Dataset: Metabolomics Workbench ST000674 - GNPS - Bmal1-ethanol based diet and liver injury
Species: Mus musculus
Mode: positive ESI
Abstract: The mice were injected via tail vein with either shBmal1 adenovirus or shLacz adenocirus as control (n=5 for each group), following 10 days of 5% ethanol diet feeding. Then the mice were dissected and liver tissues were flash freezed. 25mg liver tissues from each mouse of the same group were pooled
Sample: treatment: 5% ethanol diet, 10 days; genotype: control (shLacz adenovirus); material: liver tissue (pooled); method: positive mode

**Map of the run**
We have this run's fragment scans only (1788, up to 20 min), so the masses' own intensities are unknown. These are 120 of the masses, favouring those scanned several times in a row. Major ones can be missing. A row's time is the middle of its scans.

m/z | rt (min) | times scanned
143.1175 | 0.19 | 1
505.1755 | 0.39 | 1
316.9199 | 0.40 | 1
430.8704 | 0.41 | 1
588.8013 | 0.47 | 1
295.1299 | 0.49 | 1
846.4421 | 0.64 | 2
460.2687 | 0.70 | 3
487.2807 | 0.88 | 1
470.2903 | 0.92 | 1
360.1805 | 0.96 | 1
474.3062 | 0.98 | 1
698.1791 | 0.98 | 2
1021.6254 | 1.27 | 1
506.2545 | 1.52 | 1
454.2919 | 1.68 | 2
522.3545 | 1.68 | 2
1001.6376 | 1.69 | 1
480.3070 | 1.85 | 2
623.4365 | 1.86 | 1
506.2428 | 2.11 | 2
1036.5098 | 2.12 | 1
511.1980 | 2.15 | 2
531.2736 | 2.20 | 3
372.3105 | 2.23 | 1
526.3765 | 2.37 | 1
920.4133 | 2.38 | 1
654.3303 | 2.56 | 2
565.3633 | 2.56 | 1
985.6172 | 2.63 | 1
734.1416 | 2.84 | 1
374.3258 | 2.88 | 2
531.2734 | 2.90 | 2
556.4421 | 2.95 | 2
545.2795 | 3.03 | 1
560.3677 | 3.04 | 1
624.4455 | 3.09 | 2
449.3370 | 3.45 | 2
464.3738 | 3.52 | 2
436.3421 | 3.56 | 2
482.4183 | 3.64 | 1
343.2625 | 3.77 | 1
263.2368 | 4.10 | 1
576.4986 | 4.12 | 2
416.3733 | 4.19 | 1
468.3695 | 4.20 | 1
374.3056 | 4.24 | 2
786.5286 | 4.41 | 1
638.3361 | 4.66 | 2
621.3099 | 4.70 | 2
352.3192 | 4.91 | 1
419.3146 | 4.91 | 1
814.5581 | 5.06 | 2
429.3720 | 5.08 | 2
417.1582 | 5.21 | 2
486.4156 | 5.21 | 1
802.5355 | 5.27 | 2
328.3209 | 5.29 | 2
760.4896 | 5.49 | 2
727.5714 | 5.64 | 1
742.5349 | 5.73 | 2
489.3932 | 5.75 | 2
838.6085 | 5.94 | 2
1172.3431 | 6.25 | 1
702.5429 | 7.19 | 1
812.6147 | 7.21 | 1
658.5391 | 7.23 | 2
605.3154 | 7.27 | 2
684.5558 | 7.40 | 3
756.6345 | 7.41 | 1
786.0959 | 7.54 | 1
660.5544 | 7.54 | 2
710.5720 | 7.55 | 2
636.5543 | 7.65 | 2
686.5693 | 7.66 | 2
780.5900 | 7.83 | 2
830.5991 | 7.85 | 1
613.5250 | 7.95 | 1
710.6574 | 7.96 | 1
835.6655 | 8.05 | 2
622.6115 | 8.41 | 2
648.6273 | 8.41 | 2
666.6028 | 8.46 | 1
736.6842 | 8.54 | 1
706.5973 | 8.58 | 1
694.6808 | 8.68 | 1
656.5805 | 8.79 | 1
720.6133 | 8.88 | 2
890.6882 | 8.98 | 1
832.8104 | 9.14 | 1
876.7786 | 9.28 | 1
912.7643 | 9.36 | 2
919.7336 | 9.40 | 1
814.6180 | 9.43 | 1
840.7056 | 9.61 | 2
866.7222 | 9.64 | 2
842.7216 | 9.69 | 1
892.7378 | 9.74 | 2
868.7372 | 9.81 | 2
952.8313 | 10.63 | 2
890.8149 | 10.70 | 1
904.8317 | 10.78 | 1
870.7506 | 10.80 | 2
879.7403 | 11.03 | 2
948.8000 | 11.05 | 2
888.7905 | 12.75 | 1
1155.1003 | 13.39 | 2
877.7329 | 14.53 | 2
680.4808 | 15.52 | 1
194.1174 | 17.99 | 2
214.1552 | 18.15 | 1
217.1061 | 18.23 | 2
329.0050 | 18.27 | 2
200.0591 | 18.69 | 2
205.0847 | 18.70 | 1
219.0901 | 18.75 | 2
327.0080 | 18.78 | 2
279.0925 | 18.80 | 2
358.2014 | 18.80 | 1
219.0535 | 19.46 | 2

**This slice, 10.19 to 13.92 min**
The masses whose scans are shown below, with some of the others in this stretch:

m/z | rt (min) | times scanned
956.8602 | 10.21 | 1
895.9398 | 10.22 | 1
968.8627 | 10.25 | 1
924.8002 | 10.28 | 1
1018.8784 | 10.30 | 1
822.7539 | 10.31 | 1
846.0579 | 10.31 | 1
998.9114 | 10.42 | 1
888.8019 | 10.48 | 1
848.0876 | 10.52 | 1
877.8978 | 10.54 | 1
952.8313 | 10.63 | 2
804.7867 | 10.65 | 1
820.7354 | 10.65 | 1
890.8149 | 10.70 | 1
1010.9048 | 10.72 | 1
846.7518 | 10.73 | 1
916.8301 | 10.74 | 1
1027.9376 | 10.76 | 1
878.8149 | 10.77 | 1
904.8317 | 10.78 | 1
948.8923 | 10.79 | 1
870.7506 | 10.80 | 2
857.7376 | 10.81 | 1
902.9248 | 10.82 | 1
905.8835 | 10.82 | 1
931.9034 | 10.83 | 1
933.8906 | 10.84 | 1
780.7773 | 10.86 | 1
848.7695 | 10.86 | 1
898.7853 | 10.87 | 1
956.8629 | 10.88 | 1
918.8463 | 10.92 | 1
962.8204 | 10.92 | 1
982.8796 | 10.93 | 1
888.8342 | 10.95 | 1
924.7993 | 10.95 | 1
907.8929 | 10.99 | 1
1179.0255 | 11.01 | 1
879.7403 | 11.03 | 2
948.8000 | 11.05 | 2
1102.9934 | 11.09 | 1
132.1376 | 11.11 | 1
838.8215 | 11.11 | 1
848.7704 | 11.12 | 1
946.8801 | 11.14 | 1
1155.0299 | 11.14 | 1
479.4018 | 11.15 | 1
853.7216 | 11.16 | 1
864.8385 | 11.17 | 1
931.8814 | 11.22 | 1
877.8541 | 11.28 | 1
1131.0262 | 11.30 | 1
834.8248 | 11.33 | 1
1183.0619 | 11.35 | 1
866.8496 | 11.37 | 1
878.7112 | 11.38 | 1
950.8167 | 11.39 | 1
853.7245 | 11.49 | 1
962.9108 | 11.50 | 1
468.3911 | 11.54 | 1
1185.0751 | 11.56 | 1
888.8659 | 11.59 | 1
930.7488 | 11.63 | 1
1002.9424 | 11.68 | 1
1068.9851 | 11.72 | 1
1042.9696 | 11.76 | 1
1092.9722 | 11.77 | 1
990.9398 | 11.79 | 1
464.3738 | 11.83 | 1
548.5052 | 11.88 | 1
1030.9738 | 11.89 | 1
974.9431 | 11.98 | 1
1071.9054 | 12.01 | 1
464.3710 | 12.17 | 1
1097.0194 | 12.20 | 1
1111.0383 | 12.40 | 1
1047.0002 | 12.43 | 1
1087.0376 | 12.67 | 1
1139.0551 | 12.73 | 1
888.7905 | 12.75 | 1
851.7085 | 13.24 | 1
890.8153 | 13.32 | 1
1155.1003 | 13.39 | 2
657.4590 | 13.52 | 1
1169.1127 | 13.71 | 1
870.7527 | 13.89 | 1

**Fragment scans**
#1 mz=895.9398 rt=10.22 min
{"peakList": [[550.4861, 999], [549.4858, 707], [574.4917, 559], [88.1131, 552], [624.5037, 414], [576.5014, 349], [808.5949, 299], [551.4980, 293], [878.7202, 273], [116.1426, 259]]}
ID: By mass alone: 116.1426 C7H18N+, 88.1131 C5H14N+. No confident formula. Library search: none.

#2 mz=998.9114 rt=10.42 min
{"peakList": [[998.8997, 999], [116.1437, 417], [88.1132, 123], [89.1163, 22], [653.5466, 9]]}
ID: By mass alone: 116.1437 C7H18N+, 88.1132 C5H14N+. No confident formula. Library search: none.

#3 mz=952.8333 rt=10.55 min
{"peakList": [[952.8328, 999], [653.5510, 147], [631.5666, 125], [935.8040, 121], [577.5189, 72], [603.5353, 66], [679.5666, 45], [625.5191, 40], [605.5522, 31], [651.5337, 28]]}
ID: triacylglycerol; TG 58:6; C61H106O6; [M+NH4]+.
Peaks:
  952.8328: C61H110NO6+ (precursor)
  935.8040: C61H107O6+ (NH3 lost)
  679.5666: C45H75O4+
  653.5510: C43H73O4+
  651.5337: C43H71O4+
  631.5666: C41H75O4+
  625.5191: C41H69O4+
  605.5522: C39H73O4+
  603.5353: C39H71O4+
  577.5189: C37H69O4+

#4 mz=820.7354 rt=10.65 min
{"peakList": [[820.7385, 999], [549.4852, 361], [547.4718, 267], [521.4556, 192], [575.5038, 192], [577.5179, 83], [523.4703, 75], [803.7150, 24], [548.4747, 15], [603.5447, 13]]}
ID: triacylglycerol; TG 48:2; C51H94O6; [M+NH4]+.
Peaks:
  820.7385: C51H98NO6+ (precursor)
  803.7150: C51H95O6+ (NH3 lost)
  577.5179: C37H69O4+
  575.5038: C37H67O4+
  549.4852: C35H65O4+
  547.4718: C35H63O4+
  523.4703: C33H63O4+
  521.4556: C33H61O4+

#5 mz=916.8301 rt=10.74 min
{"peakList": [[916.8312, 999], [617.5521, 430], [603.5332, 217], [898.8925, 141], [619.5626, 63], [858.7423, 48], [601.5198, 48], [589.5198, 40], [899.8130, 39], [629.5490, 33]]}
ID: [M+NH4]+ of TG 55:3, C58H106O6 (rule-based lipid annotation).
Peaks:
  916.8312: C58H110NO6+ (precursor)
  899.8130: C58H107O6+ (NH3 lost)
  629.5490: C41H73O4+
  619.5626: C40H75O4+
  617.5521: C40H73O4+
  603.5332: C39H71O4+
  601.5198: C39H69O4+
  589.5198: C38H69O4+

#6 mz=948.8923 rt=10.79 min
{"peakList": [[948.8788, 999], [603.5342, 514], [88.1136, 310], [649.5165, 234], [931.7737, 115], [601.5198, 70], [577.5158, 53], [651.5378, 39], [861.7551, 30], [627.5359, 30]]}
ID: Best ion formula, uncertain: C60H118NO6+.

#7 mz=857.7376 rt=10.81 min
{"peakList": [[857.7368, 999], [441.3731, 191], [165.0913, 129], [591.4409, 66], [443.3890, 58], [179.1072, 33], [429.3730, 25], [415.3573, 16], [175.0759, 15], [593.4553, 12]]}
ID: Best ion formula, uncertain: C58H97O4+. This scan alone may not settle the call. Estimated probability 0.72.
Peaks:
  857.7368: C58H97O4+ (precursor)
  593.4553: C39H61O4+
  591.4409: C39H59O4+
  443.3890: C30H51O2+
  441.3731: C30H49O2+
  429.3730: C29H49O2+
  415.3573: C28H47O2+
  179.1072: C11H15O2+
  175.0759: C11H11O2+
  165.0913: C10H13O2+

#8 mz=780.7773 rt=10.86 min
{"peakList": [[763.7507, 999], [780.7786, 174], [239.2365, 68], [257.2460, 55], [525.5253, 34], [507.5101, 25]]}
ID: Likely formula C50H98O4 ([M+NH4]+, ion C50H102NO4+). Estimated probability 0.92. Likely class: Fatty Acyls.
Peaks:
  780.7786: C50H102NO4+ (precursor)
  763.7507: C50H99O4+ (NH3 lost)
  257.2460: C16H33O2+
  239.2365: C16H31O+
Ranked candidates for C50H98O4 [M+NH4]+:
  18-hexadecanoyloxyoctadecyl hexadecanoate, CCCCCCCCCCCCCCCC(=O)OCCCCCCCCCCCCCCCCCCOC(=O)CCCCCCCCCCCCCCC: 0.19
  CCCCCCCCCCCCCCCC(=O)OCCCCCCCCCCCCCCCCCCCCCCCCCCCCCCCCCC(=O)O (in silico): 0.05
  CCCCCCCCCCCCCCCCOC(=O)CCCCCCCCCCC(CCCCCC)OC(=O)CCCCCCCCCCCCCCC (in silico): 0.03
  none of these: 0.73

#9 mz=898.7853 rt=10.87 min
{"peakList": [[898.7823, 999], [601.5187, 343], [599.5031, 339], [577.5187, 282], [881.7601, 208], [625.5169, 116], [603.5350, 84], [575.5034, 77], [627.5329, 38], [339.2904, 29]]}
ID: Level 3: TG 54:5 | C57H100O6 | [M+NH4]+.
Peaks:
  898.7823: C57H104NO6+ (precursor)
  881.7601: C57H101O6+ (NH3 lost)
  627.5329: C41H71O4+
  625.5169: C41H69O4+
  603.5350: C39H71O4+
  601.5187: C39H69O4+
  599.5031: C39H67O4+
  577.5187: C37H69O4+
  575.5034: C37H67O4+
  339.2904: C21H39O3+

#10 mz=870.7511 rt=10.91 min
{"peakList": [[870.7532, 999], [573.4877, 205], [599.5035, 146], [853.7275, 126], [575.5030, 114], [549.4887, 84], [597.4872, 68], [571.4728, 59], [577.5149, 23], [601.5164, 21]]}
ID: Level 3: TG 52:5 | C55H96O6 | [M+NH4]+.
Peaks:
  870.7532: C55H100NO6+ (precursor)
  853.7275: C55H97O6+ (NH3 lost)
  601.5164: C39H69O4+
  599.5035: C39H67O4+
  597.4872: C39H65O4+
  575.5030: C37H67O4+
  573.4877: C37H65O4+
  571.4728: C37H63O4+
  549.4887: C35H65O4+

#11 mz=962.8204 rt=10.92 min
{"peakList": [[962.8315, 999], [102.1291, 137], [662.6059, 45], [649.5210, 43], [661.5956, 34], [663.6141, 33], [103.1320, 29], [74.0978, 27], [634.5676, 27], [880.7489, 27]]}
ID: Best ion formula, uncertain: C62H108NO6+. Estimated probability 0.76. Likely class: Glycerolipids.
Peaks:
  880.7489: C60H98NO3+
  662.6059: C42H80NO4+
  661.5956: C46H77O2+
  649.5210: C43H69O4+
  634.5676: C44H74O2+•

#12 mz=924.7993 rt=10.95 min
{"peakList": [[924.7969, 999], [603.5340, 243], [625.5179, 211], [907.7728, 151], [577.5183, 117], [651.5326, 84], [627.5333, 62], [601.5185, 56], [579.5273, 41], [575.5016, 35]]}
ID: triacylglycerol; TG 56:6; C59H102O6; [M+NH4]+. Sum composition; the individual chains are not resolved.
Peaks:
  924.7969: C59H106NO6+ (precursor)
  907.7728: C59H103O6+ (NH3 lost)
  651.5326: C43H71O4+
  627.5333: C41H71O4+
  625.5179: C41H69O4+
  603.5340: C39H71O4+
  601.5185: C39H69O4+
  577.5183: C37H69O4+
  575.5016: C37H67O4+

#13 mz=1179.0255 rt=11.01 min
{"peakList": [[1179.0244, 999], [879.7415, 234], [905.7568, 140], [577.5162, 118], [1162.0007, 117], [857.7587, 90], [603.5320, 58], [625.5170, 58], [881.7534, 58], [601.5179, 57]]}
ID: Best ion formula, uncertain: C75H136NO8+. This spectrum alone may not be enough to confirm it. Estimated probability 0.53.
Peaks:
  1179.0244: C75H136NO8+ (precursor)
  1162.0007: C75H133O8+ (NH3 lost)
  905.7568: C59H101O6+
  881.7534: C56H99NO6+•
  879.7415: C57H99O6+
  857.7587: C55H101O6+

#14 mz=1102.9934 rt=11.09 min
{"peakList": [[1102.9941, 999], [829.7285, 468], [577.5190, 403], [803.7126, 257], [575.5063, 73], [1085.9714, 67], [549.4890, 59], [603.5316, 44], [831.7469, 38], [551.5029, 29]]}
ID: Best ion formula, uncertain: C69H132NO8+. Estimated probability 0.67.
Peaks:
  1102.9941: C69H132NO8+ (precursor)
  1085.9714: C69H129O8+ (NH3 lost)
  831.7469: C53H99O6+
  829.7285: C53H97O6+
  803.7126: C51H95O6+

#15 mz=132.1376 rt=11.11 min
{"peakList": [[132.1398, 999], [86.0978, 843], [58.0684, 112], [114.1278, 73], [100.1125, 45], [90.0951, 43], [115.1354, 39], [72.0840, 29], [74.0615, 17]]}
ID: Best ion formula, uncertain: C7H18NO+. This scan alone may not settle the call.

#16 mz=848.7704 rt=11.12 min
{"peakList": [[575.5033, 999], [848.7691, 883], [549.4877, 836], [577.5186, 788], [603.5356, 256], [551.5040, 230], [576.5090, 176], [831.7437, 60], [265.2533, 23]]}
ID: triacylglycerol; TG 50:2; C53H98O6; [M+NH4]+.
Peaks:
  848.7691: C53H102NO6+ (precursor)
  831.7437: C53H99O6+ (NH3 lost)
  603.5356: C39H71O4+
  577.5186: C37H69O4+
  575.5033: C37H67O4+
  551.5040: C35H67O4+
  549.4877: C35H65O4+

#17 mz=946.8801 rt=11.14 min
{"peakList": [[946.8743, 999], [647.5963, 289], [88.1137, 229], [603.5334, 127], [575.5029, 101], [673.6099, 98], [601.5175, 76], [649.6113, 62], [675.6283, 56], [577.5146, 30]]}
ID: Ion formula C60H116NO6+; adduct and structure open. Estimated probability 0.98. Likely class: Glycerolipids.
Peaks:
  946.8743: C60H116NO6+ (precursor)
  675.6283: C44H83O4+
  673.6099: C44H81O4+
  649.6113: C42H81O4+
  647.5963: C42H79O4+
  603.5334: C39H71O4+
  575.5029: C37H67O4+

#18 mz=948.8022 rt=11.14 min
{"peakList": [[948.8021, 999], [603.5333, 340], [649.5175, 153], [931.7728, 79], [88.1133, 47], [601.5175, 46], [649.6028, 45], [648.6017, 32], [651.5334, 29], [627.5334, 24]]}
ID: Ion formula C61H106NO6+; adduct and structure open. Estimated probability 1.00. Likely class: Glycerolipids.
Peaks:
  948.8021: C61H106NO6+ (precursor)
  931.7728: C61H103O6+ (NH3 lost)
  651.5334: C43H71O4+
  649.5175: C43H69O4+
  627.5334: C41H71O4+
  603.5333: C39H71O4+
  601.5175: C39H69O4+

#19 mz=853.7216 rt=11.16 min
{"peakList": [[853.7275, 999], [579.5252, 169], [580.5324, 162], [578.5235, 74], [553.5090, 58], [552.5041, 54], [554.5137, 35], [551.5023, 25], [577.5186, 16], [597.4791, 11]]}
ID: Appears at about the same time as scan 16, and together they fit one molecule, C53H98O6, as [M+NH4]+ there and [M+Na]+ here. That would make the ion C53H98NaO6+.

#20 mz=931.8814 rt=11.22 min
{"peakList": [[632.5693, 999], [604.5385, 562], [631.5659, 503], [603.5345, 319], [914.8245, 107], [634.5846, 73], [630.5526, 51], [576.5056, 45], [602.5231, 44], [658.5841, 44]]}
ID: Best ion formula, uncertain: C59H115N2O5+. This ion alone may not settle the call.

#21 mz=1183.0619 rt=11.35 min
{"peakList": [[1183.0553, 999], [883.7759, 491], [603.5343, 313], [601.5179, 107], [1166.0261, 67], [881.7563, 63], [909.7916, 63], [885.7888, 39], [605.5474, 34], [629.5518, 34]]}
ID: Likely formula C75H136O8 ([M+NH4]+, ion C75H140NO8+). Estimated probability 0.94. Likely class: Glycerolipids.
Peaks:
  1183.0553: C75H140NO8+ (precursor)
  1166.0261: C75H137O8+ (NH3 lost)
  909.7916: C59H105O6+
  885.7888: C57H105O6+
  883.7759: C57H103O6+
  881.7563: C57H101O6+

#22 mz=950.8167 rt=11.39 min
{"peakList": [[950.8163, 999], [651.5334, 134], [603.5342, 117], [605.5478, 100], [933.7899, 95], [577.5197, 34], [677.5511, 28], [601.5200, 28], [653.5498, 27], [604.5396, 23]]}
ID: [M+NH4]+ of TG 58:7, C61H104O6 (rule-based lipid annotation). Sum composition; the individual chains are not resolved.
Peaks:
  950.8163: C61H108NO6+ (precursor)
  933.7899: C61H105O6+ (NH3 lost)
  677.5511: C45H73O4+
  653.5498: C43H73O4+
  651.5334: C43H71O4+
  605.5478: C39H73O4+
  603.5342: C39H71O4+
  601.5200: C39H69O4+
  577.5197: C37H69O4+

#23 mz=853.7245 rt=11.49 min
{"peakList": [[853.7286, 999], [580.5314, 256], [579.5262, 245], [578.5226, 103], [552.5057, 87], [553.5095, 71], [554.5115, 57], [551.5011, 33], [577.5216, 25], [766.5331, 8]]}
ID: Best ion formula, uncertain: C53H98NaO6+. This ion alone may not settle the call.

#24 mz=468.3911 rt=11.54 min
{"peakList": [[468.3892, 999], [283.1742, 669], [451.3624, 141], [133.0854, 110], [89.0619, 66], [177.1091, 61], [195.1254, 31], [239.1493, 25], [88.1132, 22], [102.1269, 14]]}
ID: [M+NH4]+ of C24H50O7; a weak lead is Hexaethylene glycol monododecyl ether, CCCCCCCCCCCCOCCOCCOCCOCCOCCOCCO or something close to it. Estimated probability 0.51. Likely class: Organooxygen compounds.
Peaks:
  468.3892: C24H54NO7+ (precursor)
  451.3624: C24H51O7+ (NH3 lost)
  283.1742: C12H27O7+
Ranked candidates for C24H50O7 [M+NH4]+:
  Hexaethylene glycol monododecyl ether, CCCCCCCCCCCCOCCOCCOCCOCCOCCOCCO: 0.27
  CCCCCCCCCCC(C)OCCOCCOCCOCCOCCOCCO (in silico): 0.04
  CCCCCCCC(CCCC)OCCOCCOCCOCCOCCOCCO: 0.03
  none of these: 0.66

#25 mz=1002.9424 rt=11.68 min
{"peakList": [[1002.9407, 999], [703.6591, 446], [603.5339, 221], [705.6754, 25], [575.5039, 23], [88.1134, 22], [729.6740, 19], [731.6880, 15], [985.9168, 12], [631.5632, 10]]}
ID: [M+NH4]+ of TG 61:2, C64H120O6 (rule-based lipid annotation).
Peaks:
  1002.9407: C64H124NO6+ (precursor)
  729.6740: C48H89O4+
  705.6754: C46H89O4+
  703.6591: C46H87O4+
  603.5339: C39H71O4+
  575.5039: C37H67O4+

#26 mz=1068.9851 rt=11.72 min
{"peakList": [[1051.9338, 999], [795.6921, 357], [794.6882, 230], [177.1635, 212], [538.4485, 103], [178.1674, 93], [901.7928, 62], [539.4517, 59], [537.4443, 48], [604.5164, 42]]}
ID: Best ion formula, uncertain: C69H130NO6+.

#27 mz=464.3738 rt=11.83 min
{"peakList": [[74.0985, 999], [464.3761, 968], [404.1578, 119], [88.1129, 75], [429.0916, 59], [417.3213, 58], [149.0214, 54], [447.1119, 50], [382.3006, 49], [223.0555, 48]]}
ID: Best ion formula, uncertain: C28H50NO4+. This scan alone may not settle the call.

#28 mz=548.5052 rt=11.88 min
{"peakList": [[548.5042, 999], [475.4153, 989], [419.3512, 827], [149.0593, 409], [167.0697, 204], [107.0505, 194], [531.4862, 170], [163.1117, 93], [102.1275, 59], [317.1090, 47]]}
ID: [M+NH4]+ of C35H62O3; probably Irganox 1076, CCCCCCCCCCCCCCCCCCOC(=O)CCc1cc(C(C)(C)C)c(O)c(C(C)(C)C)c1 or a near isomer. Estimated probability 0.85. Likely class: Fatty Acyls.
Peaks:
  548.5042: C35H66NO3+ (precursor)
  475.4153: C31H55O3+ (C4H11N lost)
  419.3512: C27H47O3+
  167.0697: C9H11O3+
  163.1117: C11H15O+
  149.0593: C9H9O2+
Ranked candidates for C35H62O3 [M+NH4]+:
  Irganox 1076, CCCCCCCCCCCCCCCCCCOC(=O)CCc1cc(C(C)(C)C)c(O)c(C(C)(C)C)c1: 0.38
  octadecyl 3-(2,3-ditert-butyl-4-hydroxyphenyl)propanoate, CCCCCCCCCCCCCCCCCCOC(=O)CCc1ccc(O)c(C(C)(C)C)c1C(C)(C)C: 0.03
  none of these: 0.59

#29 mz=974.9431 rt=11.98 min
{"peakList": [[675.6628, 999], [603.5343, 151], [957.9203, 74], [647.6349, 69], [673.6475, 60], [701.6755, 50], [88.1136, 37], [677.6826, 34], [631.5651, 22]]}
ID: Best ion formula, uncertain: C63H124NO5+.
Peaks:
  957.9203: C63H121O5+ (NH3 lost)
  675.6628: C45H87O3+
  673.6475: C45H85O3+
  647.6349: C43H83O3+

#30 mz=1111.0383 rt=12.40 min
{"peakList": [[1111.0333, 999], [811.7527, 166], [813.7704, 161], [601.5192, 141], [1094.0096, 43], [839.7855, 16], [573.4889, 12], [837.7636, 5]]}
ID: Best ion formula, uncertain: C72H136NO6+.
Peaks:
  1111.0333: C72H136NO6+ (precursor)
  1094.0096: C72H133O6+ (NH3 lost)
  839.7855: C56H103O4+
  813.7704: C54H101O4+
  811.7527: C54H99O4+

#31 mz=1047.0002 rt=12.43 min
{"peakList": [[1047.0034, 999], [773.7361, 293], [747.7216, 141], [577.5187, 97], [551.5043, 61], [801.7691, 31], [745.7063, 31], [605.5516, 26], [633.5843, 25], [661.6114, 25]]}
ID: Likely formula C67H128O6 ([M+NH4]+, ion C67H132NO6+). Estimated probability 0.80.
Peaks:
  1047.0034: C67H132NO6+ (precursor)
  801.7691: C53H101O4+
  773.7361: C51H97O4+
  747.7216: C49H95O4+
  745.7063: C49H93O4+
  661.6114: C43H81O4+
  633.5843: C41H77O4+
  605.5516: C39H73O4+
  577.5187: C37H69O4+

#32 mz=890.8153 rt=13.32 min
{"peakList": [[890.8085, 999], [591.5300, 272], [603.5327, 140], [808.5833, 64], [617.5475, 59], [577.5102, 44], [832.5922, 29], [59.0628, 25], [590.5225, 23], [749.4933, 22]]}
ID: Level 3: TG 53:2 | C56H104O6 | [M+NH4]+.
Peaks:
  890.8085: C56H108NO6+ (precursor)
  617.5475: C40H73O4+
  603.5327: C39H71O4+
  577.5102: C36H67NO4+•

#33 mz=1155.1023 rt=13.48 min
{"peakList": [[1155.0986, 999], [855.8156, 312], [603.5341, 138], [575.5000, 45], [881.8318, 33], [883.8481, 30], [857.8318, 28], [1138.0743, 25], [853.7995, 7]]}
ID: Likely formula C75H140O6 ([M+NH4]+, ion C75H144NO6+). Estimated probability 0.96. Likely class: Glycerolipids.
Peaks:
  1155.0986: C75H144NO6+ (precursor)
  1138.0743: C75H141O6+ (NH3 lost)
  883.8481: C59H111O4+
  881.8318: C59H109O4+
  857.8318: C57H109O4+
  855.8156: C57H107O4+

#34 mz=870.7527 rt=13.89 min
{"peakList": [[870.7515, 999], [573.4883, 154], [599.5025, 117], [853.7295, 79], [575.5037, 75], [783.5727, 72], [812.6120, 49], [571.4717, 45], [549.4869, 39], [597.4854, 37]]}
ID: [M+NH4]+ of TG 52:5, C55H96O6 (rule-based lipid annotation).
Peaks:
  870.7515: C55H100NO6+ (precursor)
  853.7295: C55H97O6+ (NH3 lost)
  599.5025: C39H67O4+
  597.4854: C39H65O4+
  575.5037: C37H67O4+
  573.4883: C37H65O4+
  571.4717: C37H63O4+
  549.4869: C35H65O4+

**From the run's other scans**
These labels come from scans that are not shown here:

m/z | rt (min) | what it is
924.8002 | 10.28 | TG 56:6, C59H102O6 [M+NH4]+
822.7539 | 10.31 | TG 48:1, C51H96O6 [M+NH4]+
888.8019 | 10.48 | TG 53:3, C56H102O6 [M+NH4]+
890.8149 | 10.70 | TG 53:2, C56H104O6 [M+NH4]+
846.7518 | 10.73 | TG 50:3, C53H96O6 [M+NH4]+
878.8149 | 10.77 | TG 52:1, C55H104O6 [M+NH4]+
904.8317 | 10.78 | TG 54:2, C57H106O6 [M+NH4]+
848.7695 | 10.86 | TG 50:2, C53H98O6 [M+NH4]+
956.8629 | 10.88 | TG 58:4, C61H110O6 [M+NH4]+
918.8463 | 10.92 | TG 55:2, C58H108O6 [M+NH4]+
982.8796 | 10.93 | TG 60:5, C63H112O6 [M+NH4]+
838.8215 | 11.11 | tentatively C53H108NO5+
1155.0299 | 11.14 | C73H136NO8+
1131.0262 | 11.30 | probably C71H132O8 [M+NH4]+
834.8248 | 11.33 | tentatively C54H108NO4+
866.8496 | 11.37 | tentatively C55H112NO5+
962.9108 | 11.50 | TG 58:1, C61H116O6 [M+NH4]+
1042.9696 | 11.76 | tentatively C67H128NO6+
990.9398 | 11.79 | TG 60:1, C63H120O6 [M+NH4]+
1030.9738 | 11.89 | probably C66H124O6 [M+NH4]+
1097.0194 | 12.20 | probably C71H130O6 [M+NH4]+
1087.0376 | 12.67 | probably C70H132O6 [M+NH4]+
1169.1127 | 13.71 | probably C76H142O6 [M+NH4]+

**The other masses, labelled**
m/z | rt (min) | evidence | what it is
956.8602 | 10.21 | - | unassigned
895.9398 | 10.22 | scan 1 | unassigned
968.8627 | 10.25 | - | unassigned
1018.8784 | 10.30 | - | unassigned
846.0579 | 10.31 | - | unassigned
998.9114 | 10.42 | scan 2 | unassigned
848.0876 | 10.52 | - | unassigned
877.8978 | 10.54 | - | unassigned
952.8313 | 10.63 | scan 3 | TG 58:6, C61H106O6 [M+NH4]+
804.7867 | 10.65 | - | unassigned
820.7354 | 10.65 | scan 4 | TG 48:2, C51H94O6 [M+NH4]+
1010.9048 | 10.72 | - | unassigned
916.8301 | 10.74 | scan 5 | TG 55:3, C58H106O6 [M+NH4]+
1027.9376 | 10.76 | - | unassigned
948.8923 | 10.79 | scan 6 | tentatively C60H118NO6+
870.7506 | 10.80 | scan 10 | TG 52:5, C55H96O6 [M+NH4]+
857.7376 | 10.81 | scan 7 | tentatively C58H97O4+
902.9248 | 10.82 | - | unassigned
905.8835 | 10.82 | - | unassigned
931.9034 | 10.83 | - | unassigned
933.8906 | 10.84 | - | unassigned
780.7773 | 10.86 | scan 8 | probably C50H98O4 [M+NH4]+
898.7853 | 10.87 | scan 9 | TG 54:5, C57H100O6 [M+NH4]+
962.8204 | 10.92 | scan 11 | tentatively C62H108NO6+
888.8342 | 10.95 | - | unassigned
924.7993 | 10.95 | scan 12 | TG 56:6, C59H102O6 [M+NH4]+
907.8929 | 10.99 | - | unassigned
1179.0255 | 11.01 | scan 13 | tentatively C75H136NO8+
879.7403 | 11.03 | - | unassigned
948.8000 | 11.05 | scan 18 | C61H106NO6+
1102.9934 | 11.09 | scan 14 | tentatively C69H132NO8+
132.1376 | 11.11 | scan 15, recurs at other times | tentatively C7H18NO+ (perhaps background, or a peak's tail)
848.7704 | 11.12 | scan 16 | TG 50:2, C53H98O6 [M+NH4]+
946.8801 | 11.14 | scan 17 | C60H116NO6+
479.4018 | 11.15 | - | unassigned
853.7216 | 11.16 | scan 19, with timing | probably [M+Na]+ of the molecule that gives 848.7704 (TG 50:2)
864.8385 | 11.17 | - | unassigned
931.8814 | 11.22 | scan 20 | tentatively C59H115N2O5+
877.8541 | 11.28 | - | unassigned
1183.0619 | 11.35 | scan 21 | probably C75H136O8 [M+NH4]+
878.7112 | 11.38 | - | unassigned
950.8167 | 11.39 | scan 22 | TG 58:7, C61H104O6 [M+NH4]+
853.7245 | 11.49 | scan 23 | tentatively C53H98NaO6+
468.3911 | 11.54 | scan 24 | tentatively Hexaethylene glycol monododecyl ether or an isomer, C24H50O7 [M+NH4]+, usually a lab contaminant
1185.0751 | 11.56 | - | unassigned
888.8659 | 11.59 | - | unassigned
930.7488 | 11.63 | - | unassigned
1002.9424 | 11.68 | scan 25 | TG 61:2, C64H120O6 [M+NH4]+
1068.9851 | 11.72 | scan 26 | tentatively C69H130NO6+
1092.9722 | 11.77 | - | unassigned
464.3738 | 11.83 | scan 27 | tentatively C28H50NO4+
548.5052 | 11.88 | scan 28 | likely Irganox 1076 or an isomer, C35H62O3 [M+NH4]+, usually a lab contaminant
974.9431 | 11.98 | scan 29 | tentatively C63H124NO5+
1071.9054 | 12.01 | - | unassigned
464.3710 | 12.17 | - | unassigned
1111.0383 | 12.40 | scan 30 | tentatively C72H136NO6+
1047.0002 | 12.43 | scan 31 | probably C67H128O6 [M+NH4]+
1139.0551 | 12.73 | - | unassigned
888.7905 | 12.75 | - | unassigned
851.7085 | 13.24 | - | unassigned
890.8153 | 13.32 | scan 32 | TG 53:2, C56H104O6 [M+NH4]+
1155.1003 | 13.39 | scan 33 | probably C75H140O6 [M+NH4]+
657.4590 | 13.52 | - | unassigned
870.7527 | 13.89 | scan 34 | TG 52:5, C55H96O6 [M+NH4]+

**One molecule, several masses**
- At 11.12 min, 2 masses probably come from one molecule, TG 50:2 (C53H98O6): 848.7704 [M+NH4]+ and 853.7216 [M+Na]+.